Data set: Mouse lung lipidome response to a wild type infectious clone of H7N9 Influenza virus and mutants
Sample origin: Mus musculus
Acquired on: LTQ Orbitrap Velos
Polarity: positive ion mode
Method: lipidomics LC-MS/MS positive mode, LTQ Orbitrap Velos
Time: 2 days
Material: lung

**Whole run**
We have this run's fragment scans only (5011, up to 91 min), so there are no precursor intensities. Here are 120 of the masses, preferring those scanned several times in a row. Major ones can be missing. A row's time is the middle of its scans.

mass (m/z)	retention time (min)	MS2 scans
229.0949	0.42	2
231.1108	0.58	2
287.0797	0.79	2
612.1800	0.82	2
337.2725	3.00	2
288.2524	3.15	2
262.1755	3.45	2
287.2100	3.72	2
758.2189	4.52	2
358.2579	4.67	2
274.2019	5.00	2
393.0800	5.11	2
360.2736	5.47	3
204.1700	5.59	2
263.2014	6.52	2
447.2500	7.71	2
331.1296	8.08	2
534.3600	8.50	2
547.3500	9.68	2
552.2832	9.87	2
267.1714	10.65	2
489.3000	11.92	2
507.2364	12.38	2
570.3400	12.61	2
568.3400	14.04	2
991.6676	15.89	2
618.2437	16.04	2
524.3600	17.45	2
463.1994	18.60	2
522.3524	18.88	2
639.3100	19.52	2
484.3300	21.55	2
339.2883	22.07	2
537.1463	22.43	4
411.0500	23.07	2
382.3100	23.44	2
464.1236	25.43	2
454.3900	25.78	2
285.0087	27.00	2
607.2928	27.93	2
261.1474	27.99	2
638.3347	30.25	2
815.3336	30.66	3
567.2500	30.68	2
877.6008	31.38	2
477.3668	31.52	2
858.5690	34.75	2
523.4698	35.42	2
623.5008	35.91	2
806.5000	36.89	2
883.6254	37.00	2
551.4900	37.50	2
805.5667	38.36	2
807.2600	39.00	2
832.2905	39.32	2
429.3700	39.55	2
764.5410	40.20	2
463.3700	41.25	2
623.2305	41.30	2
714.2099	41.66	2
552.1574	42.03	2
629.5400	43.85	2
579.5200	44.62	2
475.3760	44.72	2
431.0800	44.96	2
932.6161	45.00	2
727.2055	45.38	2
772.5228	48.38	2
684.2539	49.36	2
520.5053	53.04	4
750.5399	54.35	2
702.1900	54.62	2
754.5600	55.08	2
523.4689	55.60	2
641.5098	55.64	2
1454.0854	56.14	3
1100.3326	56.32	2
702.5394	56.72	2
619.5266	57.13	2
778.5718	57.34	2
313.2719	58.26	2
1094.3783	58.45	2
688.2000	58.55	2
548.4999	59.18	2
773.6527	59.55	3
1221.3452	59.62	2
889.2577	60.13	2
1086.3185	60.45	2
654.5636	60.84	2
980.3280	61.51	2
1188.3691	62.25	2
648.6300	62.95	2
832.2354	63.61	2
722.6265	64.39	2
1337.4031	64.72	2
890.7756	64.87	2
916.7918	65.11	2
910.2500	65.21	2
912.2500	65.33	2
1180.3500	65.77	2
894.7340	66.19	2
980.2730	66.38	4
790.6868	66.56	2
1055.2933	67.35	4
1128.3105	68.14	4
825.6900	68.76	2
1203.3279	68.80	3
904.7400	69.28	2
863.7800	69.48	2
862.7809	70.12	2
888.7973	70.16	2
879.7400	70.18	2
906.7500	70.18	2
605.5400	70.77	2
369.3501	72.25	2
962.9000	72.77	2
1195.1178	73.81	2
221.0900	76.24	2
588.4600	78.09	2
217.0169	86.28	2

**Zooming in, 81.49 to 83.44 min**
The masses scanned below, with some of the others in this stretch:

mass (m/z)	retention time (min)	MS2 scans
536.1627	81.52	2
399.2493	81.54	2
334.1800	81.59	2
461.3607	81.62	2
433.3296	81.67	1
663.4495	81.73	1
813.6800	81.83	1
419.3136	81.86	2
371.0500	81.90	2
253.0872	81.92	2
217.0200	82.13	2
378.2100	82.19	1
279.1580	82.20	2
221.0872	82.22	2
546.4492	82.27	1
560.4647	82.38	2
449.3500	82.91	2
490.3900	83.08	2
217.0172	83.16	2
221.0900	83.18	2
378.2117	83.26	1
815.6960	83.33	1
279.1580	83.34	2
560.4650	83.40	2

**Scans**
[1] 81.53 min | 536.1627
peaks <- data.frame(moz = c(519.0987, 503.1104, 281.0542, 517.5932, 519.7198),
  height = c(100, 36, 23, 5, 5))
Likely siloxane background ion. This scan alone may not settle the call.

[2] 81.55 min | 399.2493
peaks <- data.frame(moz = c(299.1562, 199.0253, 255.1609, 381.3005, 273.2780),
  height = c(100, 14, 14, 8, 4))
Composition C18H40O7P+; not identified further. This scan alone may not settle the call. Some main peaks are unassigned, so the spectrum may be mixed.

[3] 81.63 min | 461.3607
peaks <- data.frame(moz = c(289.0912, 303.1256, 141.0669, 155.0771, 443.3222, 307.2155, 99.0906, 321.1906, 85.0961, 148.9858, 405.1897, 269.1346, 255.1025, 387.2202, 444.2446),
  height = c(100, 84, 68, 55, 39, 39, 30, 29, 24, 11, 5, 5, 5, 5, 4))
Composition C29H49O4+; not identified further. This scan alone may not settle the call. Some main peaks are unassigned, so the spectrum may be mixed.

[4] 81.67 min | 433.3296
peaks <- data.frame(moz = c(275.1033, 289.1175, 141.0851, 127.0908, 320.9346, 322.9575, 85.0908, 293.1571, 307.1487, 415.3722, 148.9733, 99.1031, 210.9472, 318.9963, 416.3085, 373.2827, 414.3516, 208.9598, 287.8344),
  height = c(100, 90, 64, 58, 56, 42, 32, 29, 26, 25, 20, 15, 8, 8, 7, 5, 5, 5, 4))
Best ion formula, uncertain: C27H45O4+. Another ion of the same compound would help confirm this. Some main peaks are unassigned, so the spectrum may be mixed.

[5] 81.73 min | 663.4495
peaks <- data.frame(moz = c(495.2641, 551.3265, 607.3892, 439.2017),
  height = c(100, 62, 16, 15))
Likely Tris(2,4-di-tert-butylphenyl)phosphate, CC(C)(C)c1ccc(OP(=O)(Oc2ccc(C(C)(C)C)cc2C(C)(C)C)Oc2ccc(C(C)(C)C)cc2C(C)(C)C)c(C(C)(C)C)c1 (C42H63O4P, [M+H]+).
Annotated peaks: 439.2017: C26H32O4P+; 495.2641: C30H40O4P+ (loss of C12H24); 551.3265: C34H48O4P+ (loss of C8H16); 607.3892: C38H56O4P+ (loss of C4H8)
Candidates for C42H63O4P [M+H]+, with the chance of each: 80% Tris(2,4-di-tert-butylphenyl)phosphate, CC(C)(C)c1ccc(OP(=O)(Oc2ccc(C(C)(C)C)cc2C(C)(C)C)Oc2ccc(C(C)(C)C)cc2C(C)(C)C)c(C(C)(C)C)c1; 4% tris(3,5-ditert-butylphenyl) phosphate, CC(C)(C)c1cc(OP(=O)(Oc2cc(C(C)(C)C)cc(C(C)(C)C)c2)Oc2cc(C(C)(C)C)cc(C(C)(C)C)c2)cc(C(C)(C)C)c1; 16% none of these

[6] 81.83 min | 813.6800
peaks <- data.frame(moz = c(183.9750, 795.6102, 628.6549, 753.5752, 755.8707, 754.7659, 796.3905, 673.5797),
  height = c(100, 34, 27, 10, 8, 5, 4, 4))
Best ion formula, uncertain: C47H94N2O6P+. This scan alone may not settle the call.

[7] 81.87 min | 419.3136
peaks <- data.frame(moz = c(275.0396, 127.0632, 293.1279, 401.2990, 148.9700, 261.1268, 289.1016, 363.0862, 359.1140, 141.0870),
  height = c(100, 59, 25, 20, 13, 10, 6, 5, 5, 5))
Best ion formula, uncertain: C26H43O4+. Some main peaks are unassigned, so the spectrum may be mixed.

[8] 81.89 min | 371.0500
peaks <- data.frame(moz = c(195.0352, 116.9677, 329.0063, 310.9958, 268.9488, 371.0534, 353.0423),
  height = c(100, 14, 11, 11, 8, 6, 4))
Formula candidates: C15H16FN2O4S2+ 0.36.

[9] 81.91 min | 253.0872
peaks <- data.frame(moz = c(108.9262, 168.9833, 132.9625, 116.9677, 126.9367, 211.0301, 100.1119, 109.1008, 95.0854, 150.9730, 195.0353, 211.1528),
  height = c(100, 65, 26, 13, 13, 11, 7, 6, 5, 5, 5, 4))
Small ions: 109.1008 C8H13+, 95.0854 C7H11+.

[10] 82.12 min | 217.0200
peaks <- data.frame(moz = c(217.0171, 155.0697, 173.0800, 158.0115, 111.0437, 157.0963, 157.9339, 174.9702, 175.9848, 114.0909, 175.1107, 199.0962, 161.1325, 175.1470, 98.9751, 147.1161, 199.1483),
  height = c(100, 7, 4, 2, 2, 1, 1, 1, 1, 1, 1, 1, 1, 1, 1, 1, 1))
Not annotated.

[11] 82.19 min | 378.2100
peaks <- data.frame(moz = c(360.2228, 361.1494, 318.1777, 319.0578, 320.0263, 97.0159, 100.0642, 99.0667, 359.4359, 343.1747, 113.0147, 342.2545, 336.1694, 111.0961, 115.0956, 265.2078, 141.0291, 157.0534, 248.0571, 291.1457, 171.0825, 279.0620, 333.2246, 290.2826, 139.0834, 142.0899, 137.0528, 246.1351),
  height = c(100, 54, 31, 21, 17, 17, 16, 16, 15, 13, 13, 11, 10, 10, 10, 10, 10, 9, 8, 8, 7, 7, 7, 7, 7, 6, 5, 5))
Neutral losses: H2O + NH3 to 343.1747. Small ions: 141.0291 C5H5N2O3+.

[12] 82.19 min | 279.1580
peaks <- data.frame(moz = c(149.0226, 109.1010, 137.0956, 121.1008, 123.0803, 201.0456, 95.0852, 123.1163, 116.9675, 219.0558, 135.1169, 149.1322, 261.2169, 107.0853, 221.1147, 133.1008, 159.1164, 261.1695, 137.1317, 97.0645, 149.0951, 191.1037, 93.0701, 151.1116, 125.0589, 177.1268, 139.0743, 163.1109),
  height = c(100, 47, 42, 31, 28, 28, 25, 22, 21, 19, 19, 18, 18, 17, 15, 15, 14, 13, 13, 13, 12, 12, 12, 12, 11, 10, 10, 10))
Ion C16H23O4+, likely [M+H]+ of C16H22O4; structure open.
Annotated peaks: 93.0701: C7H9+ (loss of C9H14O4); 95.0852: C7H11+ (loss of C9H12O4); 97.0645: C6H9O+ (loss of C10H14O3); 107.0853: C8H11+ (loss of C8H12O4); 109.1010: C8H13+ (loss of C8H10O4); 121.1008: C9H13+ (loss of C7H10O4); 123.0803: C8H11O+ (loss of C8H12O3); 123.1163: C9H15+ (loss of C7H8O4); 125.0589: C7H9O2+ (loss of C9H14O2); 133.1008: C10H13+ (loss of C6H10O4); 135.1169: C10H15+ (loss of C6H8O4); 137.0956: C9H13O+ (loss of C7H10O3); 137.1317: C10H17+ (loss of C6H6O4); 139.0743: C8H11O2+ (loss of C8H12O2); 149.0226: C8H5O3+ (loss of C8H18O); 149.0951: C10H13O+ (loss of C6H10O3); 149.1322: C11H17+ (loss of C5H6O4); 151.1116: C10H15O+ (loss of C6H8O3); 159.1164: C12H15+ (loss of C4H8O4); 163.1109: C11H15O+ (loss of C5H8O3); 177.1268: C12H17O+ (loss of C4H6O3)

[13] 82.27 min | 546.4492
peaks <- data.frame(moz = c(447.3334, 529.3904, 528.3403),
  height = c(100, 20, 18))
Best ion formula, uncertain: C34H60NO4+. This scan alone may not settle the call.
Annotated peaks: 447.3334: C27H45NO4+•

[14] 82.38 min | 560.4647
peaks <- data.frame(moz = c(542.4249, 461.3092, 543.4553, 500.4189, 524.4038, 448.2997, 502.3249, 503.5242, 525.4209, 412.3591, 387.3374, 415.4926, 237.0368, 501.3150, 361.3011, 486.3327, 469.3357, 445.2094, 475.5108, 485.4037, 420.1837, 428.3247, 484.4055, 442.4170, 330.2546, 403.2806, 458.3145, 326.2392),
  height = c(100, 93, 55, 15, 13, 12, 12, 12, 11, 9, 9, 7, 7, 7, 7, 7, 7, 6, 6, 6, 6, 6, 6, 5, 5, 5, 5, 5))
Best ion formula, uncertain: C35H62NO4+. This scan alone may not settle the call. Some main peaks are unassigned, so the spectrum may be mixed.

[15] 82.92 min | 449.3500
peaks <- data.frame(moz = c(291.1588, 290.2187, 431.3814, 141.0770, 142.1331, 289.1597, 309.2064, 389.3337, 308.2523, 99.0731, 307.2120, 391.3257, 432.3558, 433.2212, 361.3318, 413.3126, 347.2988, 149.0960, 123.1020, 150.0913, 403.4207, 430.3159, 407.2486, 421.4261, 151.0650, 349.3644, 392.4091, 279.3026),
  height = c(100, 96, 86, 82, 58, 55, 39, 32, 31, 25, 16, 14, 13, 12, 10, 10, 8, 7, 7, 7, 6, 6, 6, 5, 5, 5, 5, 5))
Small ions: 150.0913 C9H12NO+, 149.0960 C10H13O+, 142.1331 C7H16N3+.

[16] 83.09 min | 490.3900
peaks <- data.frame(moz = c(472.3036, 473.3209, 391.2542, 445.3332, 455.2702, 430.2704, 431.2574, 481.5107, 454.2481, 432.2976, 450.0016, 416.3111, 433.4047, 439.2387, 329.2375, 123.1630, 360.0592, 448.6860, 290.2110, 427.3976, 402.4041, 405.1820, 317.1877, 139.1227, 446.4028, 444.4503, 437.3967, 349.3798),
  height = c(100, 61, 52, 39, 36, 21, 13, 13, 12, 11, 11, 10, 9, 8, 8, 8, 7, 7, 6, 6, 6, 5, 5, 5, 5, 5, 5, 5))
Neutral losses: C2H7N to 445.3332. Small ions: 139.1227 C8H15N2+.

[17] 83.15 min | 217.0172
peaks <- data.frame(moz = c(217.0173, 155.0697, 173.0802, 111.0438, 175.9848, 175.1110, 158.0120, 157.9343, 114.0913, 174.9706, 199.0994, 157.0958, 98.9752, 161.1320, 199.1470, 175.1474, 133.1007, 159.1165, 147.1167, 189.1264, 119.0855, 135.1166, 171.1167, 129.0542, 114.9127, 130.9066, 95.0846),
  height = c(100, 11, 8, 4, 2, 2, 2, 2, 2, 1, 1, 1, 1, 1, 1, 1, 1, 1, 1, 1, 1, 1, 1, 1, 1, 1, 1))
Neutral losses: C3H6 to 174.9706. Small ions: 111.0438 C6H7O2+.

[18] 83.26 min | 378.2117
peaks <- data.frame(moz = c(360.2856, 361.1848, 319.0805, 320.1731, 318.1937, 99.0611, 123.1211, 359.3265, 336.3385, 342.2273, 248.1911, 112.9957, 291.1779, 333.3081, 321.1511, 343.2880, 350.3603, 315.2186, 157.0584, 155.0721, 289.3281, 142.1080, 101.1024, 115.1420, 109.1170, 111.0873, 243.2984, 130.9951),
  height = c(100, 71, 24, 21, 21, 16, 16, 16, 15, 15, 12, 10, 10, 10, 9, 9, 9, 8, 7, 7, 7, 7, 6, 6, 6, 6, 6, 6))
Neutral losses: NH3 to 361.1848. Small ions: 142.1080 C5H12N5+.

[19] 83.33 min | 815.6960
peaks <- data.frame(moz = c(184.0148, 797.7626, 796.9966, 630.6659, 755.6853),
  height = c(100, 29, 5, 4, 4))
Tentatively the lipid SM 42:1;O2 (C47H95N2O6P, [M+H]+).
Annotated peaks: 184.0148: C7H7NO3P+

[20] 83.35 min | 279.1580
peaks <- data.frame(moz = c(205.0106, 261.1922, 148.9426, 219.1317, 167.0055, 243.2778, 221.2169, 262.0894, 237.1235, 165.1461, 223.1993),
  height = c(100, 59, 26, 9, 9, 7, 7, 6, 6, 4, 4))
Composition C16H23O4+; not identified further. This scan alone may not settle the call. Some main peaks are unassigned, so the spectrum may be mixed.

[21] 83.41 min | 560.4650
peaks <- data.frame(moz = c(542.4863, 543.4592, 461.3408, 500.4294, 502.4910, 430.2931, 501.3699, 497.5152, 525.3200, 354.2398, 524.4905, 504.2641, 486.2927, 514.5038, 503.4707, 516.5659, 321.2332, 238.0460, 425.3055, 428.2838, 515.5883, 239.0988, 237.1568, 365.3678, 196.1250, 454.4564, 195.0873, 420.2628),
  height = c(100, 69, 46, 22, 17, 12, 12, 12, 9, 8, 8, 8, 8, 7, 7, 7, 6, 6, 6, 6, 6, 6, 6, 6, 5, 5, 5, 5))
Best ion formula, uncertain: C35H62NO4+. This scan alone may not settle the call. Some main peaks are unassigned, so the spectrum may be mixed.

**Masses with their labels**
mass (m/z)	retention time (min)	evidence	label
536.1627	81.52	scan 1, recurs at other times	probably a siloxane background ion (perhaps background, or a peak's tail)
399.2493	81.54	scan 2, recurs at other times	probably C18H40O7P+ (the spectrum may be mixed) (perhaps background, or a peak's tail)
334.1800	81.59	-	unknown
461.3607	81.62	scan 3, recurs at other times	probably C29H49O4+ (the spectrum may be mixed) (perhaps background, or a peak's tail)
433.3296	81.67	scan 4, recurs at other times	tentatively C27H45O4+ (the spectrum may be mixed) (perhaps background, or a peak's tail)
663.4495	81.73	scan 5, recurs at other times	likely Tris(2,4-di-tert-butylphenyl)phosphate, C42H63O4P [M+H]+, usually a lab contaminant (perhaps background, or a peak's tail)
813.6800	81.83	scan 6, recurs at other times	tentatively C47H94N2O6P+ (perhaps background, or a peak's tail)
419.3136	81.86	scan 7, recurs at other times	tentatively C26H43O4+ (the spectrum may be mixed) (perhaps background, or a peak's tail)
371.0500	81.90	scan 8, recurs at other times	unknown (perhaps background, or a peak's tail)
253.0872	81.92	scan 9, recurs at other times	unknown (perhaps background, or a peak's tail)
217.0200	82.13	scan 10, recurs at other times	unknown (perhaps background, or a peak's tail)
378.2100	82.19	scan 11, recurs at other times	unknown (perhaps background, or a peak's tail)
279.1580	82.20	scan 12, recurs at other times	probably C16H22O4 [M+H]+ (perhaps background, or a peak's tail)
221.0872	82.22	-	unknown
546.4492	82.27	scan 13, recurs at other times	tentatively C34H60NO4+ (perhaps background, or a peak's tail)
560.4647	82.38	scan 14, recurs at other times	tentatively C35H62NO4+ (the spectrum may be mixed) (perhaps background, or a peak's tail)
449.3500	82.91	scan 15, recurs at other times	unknown (perhaps background, or a peak's tail)
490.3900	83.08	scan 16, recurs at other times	unknown (perhaps background, or a peak's tail)
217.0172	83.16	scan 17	unknown
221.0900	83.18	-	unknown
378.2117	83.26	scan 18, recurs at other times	unknown (perhaps background, or a peak's tail)
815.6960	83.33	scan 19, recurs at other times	tentatively SM 42:1;O2, C47H95N2O6P [M+H]+ (perhaps background, or a peak's tail)
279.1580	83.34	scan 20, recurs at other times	probably C16H23O4+ (the spectrum may be mixed) (perhaps background, or a peak's tail)
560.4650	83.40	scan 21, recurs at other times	tentatively C35H62NO4+ (the spectrum may be mixed) (perhaps background, or a peak's tail)